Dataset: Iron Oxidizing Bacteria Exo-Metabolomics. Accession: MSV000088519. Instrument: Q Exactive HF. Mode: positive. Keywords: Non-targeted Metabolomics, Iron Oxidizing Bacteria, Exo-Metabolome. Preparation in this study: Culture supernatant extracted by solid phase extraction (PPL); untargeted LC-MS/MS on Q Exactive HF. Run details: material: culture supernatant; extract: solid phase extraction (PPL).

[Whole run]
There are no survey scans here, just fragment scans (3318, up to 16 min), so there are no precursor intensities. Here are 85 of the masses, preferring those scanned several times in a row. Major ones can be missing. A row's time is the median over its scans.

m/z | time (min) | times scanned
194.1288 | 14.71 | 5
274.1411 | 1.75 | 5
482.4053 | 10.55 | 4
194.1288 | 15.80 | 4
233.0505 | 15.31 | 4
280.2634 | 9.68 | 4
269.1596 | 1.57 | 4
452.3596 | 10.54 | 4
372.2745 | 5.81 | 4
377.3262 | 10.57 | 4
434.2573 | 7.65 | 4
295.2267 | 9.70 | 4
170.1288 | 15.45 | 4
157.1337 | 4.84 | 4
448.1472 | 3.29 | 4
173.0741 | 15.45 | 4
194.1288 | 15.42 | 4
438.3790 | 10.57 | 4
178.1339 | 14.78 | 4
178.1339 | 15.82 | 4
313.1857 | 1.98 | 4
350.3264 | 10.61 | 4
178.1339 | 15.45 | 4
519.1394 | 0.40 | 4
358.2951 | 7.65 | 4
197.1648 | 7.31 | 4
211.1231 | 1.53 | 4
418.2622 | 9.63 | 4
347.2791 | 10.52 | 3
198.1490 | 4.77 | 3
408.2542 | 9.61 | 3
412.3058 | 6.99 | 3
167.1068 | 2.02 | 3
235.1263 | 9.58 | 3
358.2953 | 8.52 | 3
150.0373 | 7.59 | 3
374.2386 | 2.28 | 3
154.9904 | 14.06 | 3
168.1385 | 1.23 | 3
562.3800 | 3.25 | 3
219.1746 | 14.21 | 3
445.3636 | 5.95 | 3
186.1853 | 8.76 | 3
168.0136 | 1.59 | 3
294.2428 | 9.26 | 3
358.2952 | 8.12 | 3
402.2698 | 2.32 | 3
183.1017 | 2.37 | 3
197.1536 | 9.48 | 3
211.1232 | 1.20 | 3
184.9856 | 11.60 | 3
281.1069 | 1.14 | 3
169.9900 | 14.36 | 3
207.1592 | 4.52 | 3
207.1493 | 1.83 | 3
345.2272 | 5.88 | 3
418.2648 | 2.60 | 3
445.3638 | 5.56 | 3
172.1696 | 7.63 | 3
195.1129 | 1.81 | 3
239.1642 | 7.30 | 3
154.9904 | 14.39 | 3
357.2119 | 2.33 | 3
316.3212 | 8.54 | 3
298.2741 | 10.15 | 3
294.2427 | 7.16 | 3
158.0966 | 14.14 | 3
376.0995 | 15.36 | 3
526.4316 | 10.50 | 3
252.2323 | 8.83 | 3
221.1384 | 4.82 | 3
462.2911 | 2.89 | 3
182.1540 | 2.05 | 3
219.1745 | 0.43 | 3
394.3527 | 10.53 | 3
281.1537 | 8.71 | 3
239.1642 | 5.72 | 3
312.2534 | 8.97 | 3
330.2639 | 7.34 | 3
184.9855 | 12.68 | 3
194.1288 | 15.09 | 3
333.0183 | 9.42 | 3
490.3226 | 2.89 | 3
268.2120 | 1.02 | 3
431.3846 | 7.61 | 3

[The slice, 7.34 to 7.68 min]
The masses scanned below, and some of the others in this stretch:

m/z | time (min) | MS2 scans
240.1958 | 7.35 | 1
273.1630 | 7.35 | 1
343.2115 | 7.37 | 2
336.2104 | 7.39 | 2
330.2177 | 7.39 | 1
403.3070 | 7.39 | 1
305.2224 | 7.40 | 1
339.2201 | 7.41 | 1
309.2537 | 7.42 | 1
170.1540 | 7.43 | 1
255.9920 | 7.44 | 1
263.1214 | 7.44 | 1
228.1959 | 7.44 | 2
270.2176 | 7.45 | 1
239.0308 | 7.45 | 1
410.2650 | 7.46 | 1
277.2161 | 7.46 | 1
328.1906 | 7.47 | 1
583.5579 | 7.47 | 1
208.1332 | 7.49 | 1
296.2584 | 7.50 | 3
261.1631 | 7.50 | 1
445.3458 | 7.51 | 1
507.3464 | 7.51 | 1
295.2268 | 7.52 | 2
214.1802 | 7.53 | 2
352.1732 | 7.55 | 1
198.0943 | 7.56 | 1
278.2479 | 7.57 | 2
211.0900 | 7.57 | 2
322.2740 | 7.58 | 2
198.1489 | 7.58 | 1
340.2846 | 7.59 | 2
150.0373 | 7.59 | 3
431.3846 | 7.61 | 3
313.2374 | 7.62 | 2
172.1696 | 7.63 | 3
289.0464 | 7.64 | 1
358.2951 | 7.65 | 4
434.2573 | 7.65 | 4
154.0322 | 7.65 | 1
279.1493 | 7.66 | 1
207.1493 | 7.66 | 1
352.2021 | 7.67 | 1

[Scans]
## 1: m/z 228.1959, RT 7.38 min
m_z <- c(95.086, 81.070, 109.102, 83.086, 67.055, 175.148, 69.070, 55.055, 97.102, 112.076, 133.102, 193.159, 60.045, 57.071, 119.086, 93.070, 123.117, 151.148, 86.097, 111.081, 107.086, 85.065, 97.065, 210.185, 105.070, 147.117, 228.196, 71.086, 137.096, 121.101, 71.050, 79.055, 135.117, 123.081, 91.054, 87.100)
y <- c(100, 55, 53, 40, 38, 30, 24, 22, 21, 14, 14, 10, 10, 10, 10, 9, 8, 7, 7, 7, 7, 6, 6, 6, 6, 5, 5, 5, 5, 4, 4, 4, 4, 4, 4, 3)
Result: Composition C13H26NO2+; not identified further.
Peak formulas, by exact mass: 228.196 C13H26NO2+ (precursor); 210.185 C13H24NO+ (loss of H2O); 193.159 C13H21O+ (loss of H2O + NH3); 175.148 C13H19+ (loss of 2 H2O + NH3); 147.117 C11H15+; 135.117 C10H15+; 133.102 C10H13+; 123.117 C9H15+ (loss of C4H11NO2); 121.101 C9H13+; 119.086 C9H11+; 112.076 C6H10NO+ (loss of C7H16O); 111.081 C7H11O+ (loss of C6H15NO); 109.102 C8H13+ (loss of C5H13NO2); 107.086 C8H11+; 105.070 C8H9+; 97.102 C7H13+ (loss of C6H13NO2); 97.065 C6H9O+ (loss of C7H17NO); 95.086 C7H11+ (loss of C6H15NO2); 93.070 C7H9+; 86.097 C5H12N+ (loss of C8H14O2); 85.065 C5H9O+ (loss of C8H17NO); 83.086 C6H11+ (loss of C7H15NO2); 81.070 C6H9+ (loss of C7H17NO2); 79.055 C6H7+; 71.086 C5H11+ (loss of C8H15NO2); 71.050 C4H7O+ (loss of C9H19NO); 69.070 C5H9+ (loss of C8H17NO2); 67.055 C5H7+ (loss of C8H19NO2); 60.045 C2H6NO+ (loss of C11H20O); 57.071 C4H9+ (loss of C9H17NO2); 55.055 C4H7+ (loss of C9H19NO2)

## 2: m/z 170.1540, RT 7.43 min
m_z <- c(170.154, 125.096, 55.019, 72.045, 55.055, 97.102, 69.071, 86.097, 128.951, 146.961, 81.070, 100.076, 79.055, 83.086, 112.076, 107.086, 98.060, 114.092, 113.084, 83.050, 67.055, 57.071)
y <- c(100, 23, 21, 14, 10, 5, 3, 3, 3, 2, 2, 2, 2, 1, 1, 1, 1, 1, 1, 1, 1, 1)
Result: A weak lead: FA 8:1 amide of dimethylamine, C10H19NO, [M+H]+.
Peak formulas, by exact mass: 170.154 C10H20NO+ (precursor); 125.096 C8H13O+ (loss of C2H7N); 112.076 C6H10NO+ (loss of C4H10); 100.076 C5H10NO+ (loss of C5H10); 97.102 C7H13+ (loss of C3H7NO); 86.097 C5H12N+ (loss of C5H8O); 83.086 C6H11+ (loss of C4H9NO); 81.070 C6H9+ (loss of C4H11NO); 79.055 C6H7+; 72.045 C3H6NO+ (loss of C7H14); 69.071 C5H9+ (loss of C5H11NO); 55.055 C4H7+ (loss of C6H13NO); 55.019 C3H3O+ (loss of C7H17N)

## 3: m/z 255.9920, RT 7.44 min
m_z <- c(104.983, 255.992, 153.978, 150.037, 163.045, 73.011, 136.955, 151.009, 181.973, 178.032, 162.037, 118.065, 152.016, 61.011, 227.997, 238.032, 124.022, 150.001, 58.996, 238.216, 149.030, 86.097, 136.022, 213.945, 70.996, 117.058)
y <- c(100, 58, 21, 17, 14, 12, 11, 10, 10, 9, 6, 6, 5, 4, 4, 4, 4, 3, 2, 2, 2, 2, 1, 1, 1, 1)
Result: Best ion formula, uncertain: C10H10NOS3+.
Peak formulas, by exact mass: 255.992 C10H10NOS3+ (precursor); 181.973 C7H4NOS2+ (loss of C3H6S); 178.032 C9H8NOS+ (loss of CH2S2); 163.045 C9H9NS+•; 162.037 C9H8NS+ (loss of CH2OS2); 153.978 C6H4NS2+ (loss of C4H6OS); 152.016 C7H6NOS+ (loss of C3H4S2); 151.009 C7H5NOS+•; 150.037 C8H8NS+ (loss of C2H2OS2); 118.065 C8H8N+ (loss of C2H2OS3); 104.983 C3H5S2+ (loss of C7H5NOS); 73.011 C3H5S+ (loss of C7H5NOS2); 61.011 C2H5S+ (loss of C8H5NOS2)

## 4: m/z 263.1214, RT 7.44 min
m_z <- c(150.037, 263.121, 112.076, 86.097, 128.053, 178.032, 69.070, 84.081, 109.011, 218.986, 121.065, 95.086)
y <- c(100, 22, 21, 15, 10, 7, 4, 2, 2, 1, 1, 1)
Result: Composition C14H19N2OS+; not identified further.
Peak formulas, by exact mass: 263.121 C14H19N2OS+ (precursor); 178.032 C9H8NOS+ (loss of C5H11N); 150.037 C8H8NS+ (loss of C6H11NO); 128.053 C6H10NS+ (loss of C8H9NO); 112.076 C6H10NO+ (loss of C8H9NS); 86.097 C5H12N+ (loss of C9H7NOS)

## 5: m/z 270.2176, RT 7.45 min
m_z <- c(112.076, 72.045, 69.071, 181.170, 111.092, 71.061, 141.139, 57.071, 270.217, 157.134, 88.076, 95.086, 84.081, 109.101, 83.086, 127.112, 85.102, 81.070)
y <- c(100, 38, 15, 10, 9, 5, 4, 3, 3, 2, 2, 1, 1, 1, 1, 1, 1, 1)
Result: Best ion formula, uncertain: C14H28N3O2+.
Peak formulas, by exact mass: 270.217 C14H28N3O2+ (precursor); 181.170 C11H21N2+ (loss of C3H7NO2); 141.139 C8H17N2+ (loss of C6H11NO2); 112.076 C6H10NO+ (loss of C8H18N2O); 111.092 C6H11N2+ (loss of C8H17NO2); 72.045 C3H6NO+ (loss of C11H22N2O); 71.061 C3H7N2+ (loss of C11H21NO2); 69.071 C5H9+

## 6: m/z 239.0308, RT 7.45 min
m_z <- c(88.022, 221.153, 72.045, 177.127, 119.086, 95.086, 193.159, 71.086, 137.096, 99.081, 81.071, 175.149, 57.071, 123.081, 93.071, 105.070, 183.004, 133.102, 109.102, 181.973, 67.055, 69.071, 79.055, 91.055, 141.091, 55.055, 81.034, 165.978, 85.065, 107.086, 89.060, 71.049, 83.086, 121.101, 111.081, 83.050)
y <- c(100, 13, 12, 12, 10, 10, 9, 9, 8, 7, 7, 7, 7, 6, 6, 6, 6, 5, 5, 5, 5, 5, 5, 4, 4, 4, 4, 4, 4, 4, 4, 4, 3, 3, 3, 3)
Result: Candidate ion formulas, none certain: C10H11N2OS2+, score 0.77. Top candidate: [M+H]+ of C10H10N2OS2. Under C10H11N2OS2+: fragments: 183.004 C7H7N2S2+, 181.973 C7H4NOS2+, 119.086 C9H11+, 105.070 C8H9+, 93.071 C7H9+, 91.055 C7H7+, 88.022 C3H6NS+, 81.071 C6H9+, 81.034 C5H5O+, 79.055 C6H7+, 72.045 C3H6NO+, 67.055 C5H7+, 55.055 C4H7+. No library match.

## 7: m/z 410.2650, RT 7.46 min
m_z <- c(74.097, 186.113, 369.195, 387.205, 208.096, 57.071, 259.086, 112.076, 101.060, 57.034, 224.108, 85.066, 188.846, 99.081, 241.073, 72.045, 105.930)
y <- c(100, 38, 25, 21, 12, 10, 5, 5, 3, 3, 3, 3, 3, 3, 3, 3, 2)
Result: By mass alone: 74.097 C4H12N+, 57.071 C4H9+. Candidate ion formulas, none certain: C21H36N3O5+, score 0.48. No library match.

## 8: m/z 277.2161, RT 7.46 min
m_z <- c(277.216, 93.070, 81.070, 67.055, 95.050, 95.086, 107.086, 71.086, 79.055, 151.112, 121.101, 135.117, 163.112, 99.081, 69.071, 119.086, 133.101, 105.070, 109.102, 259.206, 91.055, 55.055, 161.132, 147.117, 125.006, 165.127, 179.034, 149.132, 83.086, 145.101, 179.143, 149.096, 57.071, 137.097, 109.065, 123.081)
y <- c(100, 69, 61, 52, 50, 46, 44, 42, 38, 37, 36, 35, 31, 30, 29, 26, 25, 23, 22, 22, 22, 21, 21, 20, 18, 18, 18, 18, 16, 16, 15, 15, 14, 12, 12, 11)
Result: Composition C18H29O2+; not identified further.
Peak formulas, by exact mass: 277.216 C18H29O2+ (precursor); 259.206 C18H27O+ (loss of H2O); 179.143 C12H19O+ (loss of C6H10O); 165.127 C11H17O+ (loss of C7H12O); 163.112 C11H15O+ (loss of C7H14O); 161.132 C12H17+ (loss of C6H12O2); 151.112 C10H15O+ (loss of C8H14O); 149.132 C11H17+ (loss of C7H12O2); 149.096 C10H13O+ (loss of C8H16O); 147.117 C11H15+ (loss of C7H14O2); 145.101 C11H13+ (loss of C7H16O2); 137.097 C9H13O+ (loss of C9H16O); 135.117 C10H15+ (loss of C8H14O2); 133.101 C10H13+ (loss of C8H16O2); 123.081 C8H11O+ (loss of C10H18O); 121.101 C9H13+ (loss of C9H16O2); 119.086 C9H11+ (loss of C9H18O2); 109.102 C8H13+ (loss of C10H16O2); 109.065 C7H9O+ (loss of C11H20O); 107.086 C8H11+ (loss of C10H18O2); 105.070 C8H9+ (loss of C10H20O2); 99.081 C6H11O+ (loss of C12H18O); 95.086 C7H11+ (loss of C11H18O2); 95.050 C6H7O+ (loss of C12H22O); 93.070 C7H9+ (loss of C11H20O2); 91.055 C7H7+ (loss of C11H22O2); 83.086 C6H11+ (loss of C12H18O2); 81.070 C6H9+ (loss of C12H20O2); 79.055 C6H7+ (loss of C12H22O2); 71.086 C5H11+; 69.071 C5H9+; 67.055 C5H7+; 57.071 C4H9+; 55.055 C4H7+

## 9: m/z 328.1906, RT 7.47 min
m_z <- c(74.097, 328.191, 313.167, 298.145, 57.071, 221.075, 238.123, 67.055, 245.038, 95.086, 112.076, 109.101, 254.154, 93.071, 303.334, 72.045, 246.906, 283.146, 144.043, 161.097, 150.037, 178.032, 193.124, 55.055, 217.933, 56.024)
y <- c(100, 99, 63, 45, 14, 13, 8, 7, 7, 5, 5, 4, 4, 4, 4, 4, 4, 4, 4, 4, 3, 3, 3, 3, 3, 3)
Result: Composition C20H26NO3+; not identified further.
Peak formulas, by exact mass: 328.191 C20H26NO3+ (precursor); 298.145 C18H20NO3+ (loss of C2H6); 238.123 C16H16NO+ (loss of C4H10O2); 112.076 C6H10NO+; 109.101 C8H13+; 95.086 C7H11+; 93.071 C7H9+; 74.097 C4H12N+; 72.045 C3H6NO+; 67.055 C5H7+; 57.071 C4H9+

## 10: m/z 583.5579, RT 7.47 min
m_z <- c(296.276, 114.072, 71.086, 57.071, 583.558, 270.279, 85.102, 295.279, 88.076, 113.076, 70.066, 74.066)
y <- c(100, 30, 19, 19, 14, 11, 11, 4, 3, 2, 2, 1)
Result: By mass alone: 85.102 C6H13+, 71.086 C5H11+. No formula scored well. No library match.

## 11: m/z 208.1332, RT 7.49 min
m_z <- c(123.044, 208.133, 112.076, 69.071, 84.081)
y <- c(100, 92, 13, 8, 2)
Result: Composition C12H18NO2+; not identified further. Likely class: Piperidines.
Peak formulas, by exact mass: 208.133 C12H18NO2+ (precursor); 123.044 C7H7O2+ (loss of C5H11N); 112.076 C6H10NO+ (loss of C6H8O); 69.071 C5H9+ (loss of C7H9NO2)

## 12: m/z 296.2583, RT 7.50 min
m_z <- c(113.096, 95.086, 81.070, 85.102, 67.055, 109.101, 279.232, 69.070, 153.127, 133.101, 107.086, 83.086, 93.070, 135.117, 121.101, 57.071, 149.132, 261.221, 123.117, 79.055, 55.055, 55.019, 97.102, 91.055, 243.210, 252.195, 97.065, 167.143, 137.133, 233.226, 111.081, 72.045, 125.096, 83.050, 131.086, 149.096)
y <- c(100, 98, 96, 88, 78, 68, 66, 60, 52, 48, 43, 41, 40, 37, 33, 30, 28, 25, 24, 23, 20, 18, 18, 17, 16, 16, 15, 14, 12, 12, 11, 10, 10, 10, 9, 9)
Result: Composition C18H34NO2+; not identified further.
Peak formulas, by exact mass: 233.226 C17H29+ (loss of CH5NO2); 167.143 C11H19O+ (loss of C7H15NO); 153.127 C10H17O+ (loss of C8H17NO); 149.132 C11H17+ (loss of C7H17NO2); 149.096 C10H13O+; 137.133 C10H17+ (loss of C8H17NO2); 135.117 C10H15+ (loss of C8H19NO2); 133.101 C10H13+; 131.086 C10H11+; 125.096 C8H13O+ (loss of C10H21NO); 123.117 C9H15+ (loss of C9H19NO2); 121.101 C9H13+ (loss of C9H21NO2); 113.096 C7H13O+ (loss of C11H21NO); 111.081 C7H11O+ (loss of C11H23NO); 109.101 C8H13+ (loss of C10H21NO2); 107.086 C8H11+ (loss of C10H23NO2); 97.102 C7H13+ (loss of C11H21NO2); 97.065 C6H9O+ (loss of C12H25NO); 95.086 C7H11+; 93.070 C7H9+; 91.055 C7H7+; 85.102 C6H13+; 83.086 C6H11+; 83.050 C5H7O+; 81.070 C6H9+; 79.055 C6H7+; 72.045 C3H6NO+; 69.070 C5H9+; 67.055 C5H7+; 57.071 C4H9+; 55.055 C4H7+; 55.019 C3H3O+

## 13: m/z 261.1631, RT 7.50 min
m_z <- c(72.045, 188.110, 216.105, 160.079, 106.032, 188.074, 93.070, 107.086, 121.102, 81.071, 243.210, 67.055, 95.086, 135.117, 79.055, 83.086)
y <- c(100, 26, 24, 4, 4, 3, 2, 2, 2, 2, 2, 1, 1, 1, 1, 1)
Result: Mass differences fit C2H7N to 216.105. Candidate ion formulas, none certain: C12H25N2O2S+, score 0.71. Top candidate: [M+H]+ of C12H24N2O2S. Under C12H25N2O2S+: fragments: 216.105 C10H18NO2S+, 188.110 C9H18NOS+, 72.045 C3H6NO+. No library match.

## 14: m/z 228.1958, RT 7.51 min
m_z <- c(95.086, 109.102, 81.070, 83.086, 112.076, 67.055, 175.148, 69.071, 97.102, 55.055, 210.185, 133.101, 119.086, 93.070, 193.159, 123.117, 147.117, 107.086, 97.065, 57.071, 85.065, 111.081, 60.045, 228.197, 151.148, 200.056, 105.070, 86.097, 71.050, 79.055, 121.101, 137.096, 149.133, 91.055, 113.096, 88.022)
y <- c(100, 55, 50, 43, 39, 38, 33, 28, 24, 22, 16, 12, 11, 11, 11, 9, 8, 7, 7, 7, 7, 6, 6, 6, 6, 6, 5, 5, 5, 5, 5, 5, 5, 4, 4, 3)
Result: Composition C13H26NO2+; not identified further. Likely class: Fatty Acyls.
Peak formulas, by exact mass: 228.197 C13H26NO2+ (precursor); 210.185 C13H24NO+ (loss of H2O); 193.159 C13H21O+ (loss of H2O + NH3); 175.148 C13H19+ (loss of 2 H2O + NH3); 151.148 C11H19+ (loss of C2H7NO2); 149.133 C11H17+; 147.117 C11H15+; 133.101 C10H13+; 123.117 C9H15+ (loss of C4H11NO2); 121.101 C9H13+; 119.086 C9H11+; 112.076 C6H10NO+ (loss of C7H16O); 111.081 C7H11O+ (loss of C6H15NO); 109.102 C8H13+ (loss of C5H13NO2); 107.086 C8H11+; 105.070 C8H9+; 97.102 C7H13+ (loss of C6H13NO2); 97.065 C6H9O+ (loss of C7H17NO); 95.086 C7H11+ (loss of C6H15NO2); 93.070 C7H9+; 86.097 C5H12N+ (loss of C8H14O2); 85.065 C5H9O+ (loss of C8H17NO); 83.086 C6H11+ (loss of C7H15NO2); 81.070 C6H9+ (loss of C7H17NO2); 79.055 C6H7+; 71.050 C4H7O+ (loss of C9H19NO); 69.071 C5H9+ (loss of C8H17NO2); 67.055 C5H7+ (loss of C8H19NO2); 60.045 C2H6NO+ (loss of C11H20O); 57.071 C4H9+ (loss of C9H17NO2); 55.055 C4H7+ (loss of C9H19NO2)

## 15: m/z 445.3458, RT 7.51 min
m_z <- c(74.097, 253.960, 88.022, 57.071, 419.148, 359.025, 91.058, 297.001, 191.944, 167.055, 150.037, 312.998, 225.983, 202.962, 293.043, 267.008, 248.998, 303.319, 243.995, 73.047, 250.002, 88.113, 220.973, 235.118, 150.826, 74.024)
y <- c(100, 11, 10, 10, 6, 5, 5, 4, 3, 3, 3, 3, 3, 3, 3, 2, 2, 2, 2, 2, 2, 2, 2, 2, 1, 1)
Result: By mass alone: 74.097 C4H12N+, 57.071 C4H9+. Candidate ion formulas, none certain: C24H49N2O3S+, score 0.16. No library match.

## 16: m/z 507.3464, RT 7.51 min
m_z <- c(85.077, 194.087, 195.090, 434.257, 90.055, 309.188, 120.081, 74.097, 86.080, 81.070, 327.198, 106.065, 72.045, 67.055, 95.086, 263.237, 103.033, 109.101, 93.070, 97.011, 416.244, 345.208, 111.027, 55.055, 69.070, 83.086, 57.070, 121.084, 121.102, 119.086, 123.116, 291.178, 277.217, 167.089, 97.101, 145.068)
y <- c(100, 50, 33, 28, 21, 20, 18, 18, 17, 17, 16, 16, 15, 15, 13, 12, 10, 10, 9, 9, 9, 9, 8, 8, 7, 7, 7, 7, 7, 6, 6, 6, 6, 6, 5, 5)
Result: By mass alone: 121.102 C9H13+, 120.081 C8H10N+, 119.086 C9H11+, 109.101 C8H13+, 106.065 C7H8N+, 97.101 C7H13+, 95.086 C7H11+, 93.070 C7H9+, 90.055 C3H8NO2+, 85.077 C4H9N2+, 83.086 C6H11+, 81.070 C6H9+, 74.097 C4H12N+, 69.070 C5H9+, 57.070 C4H9+, 55.055 C4H7+. No formula scored well. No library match.

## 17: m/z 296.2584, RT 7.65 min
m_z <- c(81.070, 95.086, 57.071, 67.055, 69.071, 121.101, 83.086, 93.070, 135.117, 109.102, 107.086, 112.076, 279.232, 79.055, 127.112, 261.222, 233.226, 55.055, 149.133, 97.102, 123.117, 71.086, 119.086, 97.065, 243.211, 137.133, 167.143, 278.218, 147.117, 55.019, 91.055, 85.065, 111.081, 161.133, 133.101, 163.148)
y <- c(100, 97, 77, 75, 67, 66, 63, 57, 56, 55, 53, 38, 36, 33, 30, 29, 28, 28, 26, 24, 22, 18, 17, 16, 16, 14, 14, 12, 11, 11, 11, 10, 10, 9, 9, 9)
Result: Composition C18H34NO2+; not identified further.
Peak formulas, by exact mass: 261.222 C18H29O+ (loss of H2O + NH3); 243.211 C18H27+ (loss of 2 H2O + NH3); 233.226 C17H29+ (loss of CH5NO2); 167.143 C11H19O+ (loss of C7H15NO); 163.148 C12H19+ (loss of C6H15NO2); 161.133 C12H17+; 149.133 C11H17+ (loss of C7H17NO2); 147.117 C11H15+; 137.133 C10H17+ (loss of C8H17NO2); 135.117 C10H15+ (loss of C8H19NO2); 133.101 C10H13+; 127.112 C8H15O+ (loss of C10H19NO); 123.117 C9H15+ (loss of C9H19NO2); 121.101 C9H13+ (loss of C9H21NO2); 119.086 C9H11+; 112.076 C6H10NO+ (loss of C12H24O); 111.081 C7H11O+ (loss of C11H23NO); 109.102 C8H13+ (loss of C10H21NO2); 107.086 C8H11+ (loss of C10H23NO2); 97.102 C7H13+ (loss of C11H21NO2); 97.065 C6H9O+ (loss of C12H25NO); 95.086 C7H11+; 93.070 C7H9+; 91.055 C7H7+; 85.065 C5H9O+; 83.086 C6H11+; 81.070 C6H9+; 79.055 C6H7+; 71.086 C5H11+; 69.071 C5H9+; 67.055 C5H7+; 57.071 C4H9+; 55.055 C4H7+; 55.019 C3H3O+

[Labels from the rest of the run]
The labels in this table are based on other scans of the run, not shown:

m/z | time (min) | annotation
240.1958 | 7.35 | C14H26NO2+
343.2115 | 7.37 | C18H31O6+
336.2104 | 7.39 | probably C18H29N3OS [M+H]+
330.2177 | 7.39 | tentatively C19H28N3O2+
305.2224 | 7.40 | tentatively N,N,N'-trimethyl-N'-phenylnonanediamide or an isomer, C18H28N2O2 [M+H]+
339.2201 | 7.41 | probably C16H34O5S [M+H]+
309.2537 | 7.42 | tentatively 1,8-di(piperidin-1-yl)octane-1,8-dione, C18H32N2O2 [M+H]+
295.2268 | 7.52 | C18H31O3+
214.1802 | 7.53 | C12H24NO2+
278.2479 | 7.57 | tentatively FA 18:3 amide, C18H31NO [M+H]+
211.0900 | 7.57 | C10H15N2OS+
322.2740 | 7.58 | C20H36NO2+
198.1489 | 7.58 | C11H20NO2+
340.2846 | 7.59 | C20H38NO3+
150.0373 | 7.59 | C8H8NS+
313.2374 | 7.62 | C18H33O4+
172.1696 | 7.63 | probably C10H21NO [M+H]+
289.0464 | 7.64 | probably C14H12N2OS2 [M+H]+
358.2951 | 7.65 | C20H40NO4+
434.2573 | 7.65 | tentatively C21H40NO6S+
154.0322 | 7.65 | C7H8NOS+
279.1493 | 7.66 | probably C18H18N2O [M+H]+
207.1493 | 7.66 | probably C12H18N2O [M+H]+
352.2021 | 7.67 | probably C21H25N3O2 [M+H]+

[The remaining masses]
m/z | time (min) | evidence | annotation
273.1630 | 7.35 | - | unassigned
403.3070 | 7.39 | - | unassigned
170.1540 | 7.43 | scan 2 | tentatively FA 8:1 amide of dimethylamine, C10H19NO [M+H]+
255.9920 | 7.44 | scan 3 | tentatively C10H10NOS3+
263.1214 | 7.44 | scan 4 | C14H19N2OS+
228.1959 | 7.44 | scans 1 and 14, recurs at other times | C13H26NO2+ (perhaps background, or a peak's tail)
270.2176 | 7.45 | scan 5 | tentatively C14H28N3O2+
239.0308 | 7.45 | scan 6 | unassigned
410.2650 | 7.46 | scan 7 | unassigned
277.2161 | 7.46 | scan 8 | C18H29O2+
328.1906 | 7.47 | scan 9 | C20H26NO3+
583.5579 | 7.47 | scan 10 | unassigned
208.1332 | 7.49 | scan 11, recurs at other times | C12H18NO2+ (perhaps background, or a peak's tail)
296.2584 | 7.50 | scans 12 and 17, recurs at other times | C18H34NO2+ (perhaps background, or a peak's tail)
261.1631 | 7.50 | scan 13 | unassigned
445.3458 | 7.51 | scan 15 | unassigned
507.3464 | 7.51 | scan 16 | unassigned
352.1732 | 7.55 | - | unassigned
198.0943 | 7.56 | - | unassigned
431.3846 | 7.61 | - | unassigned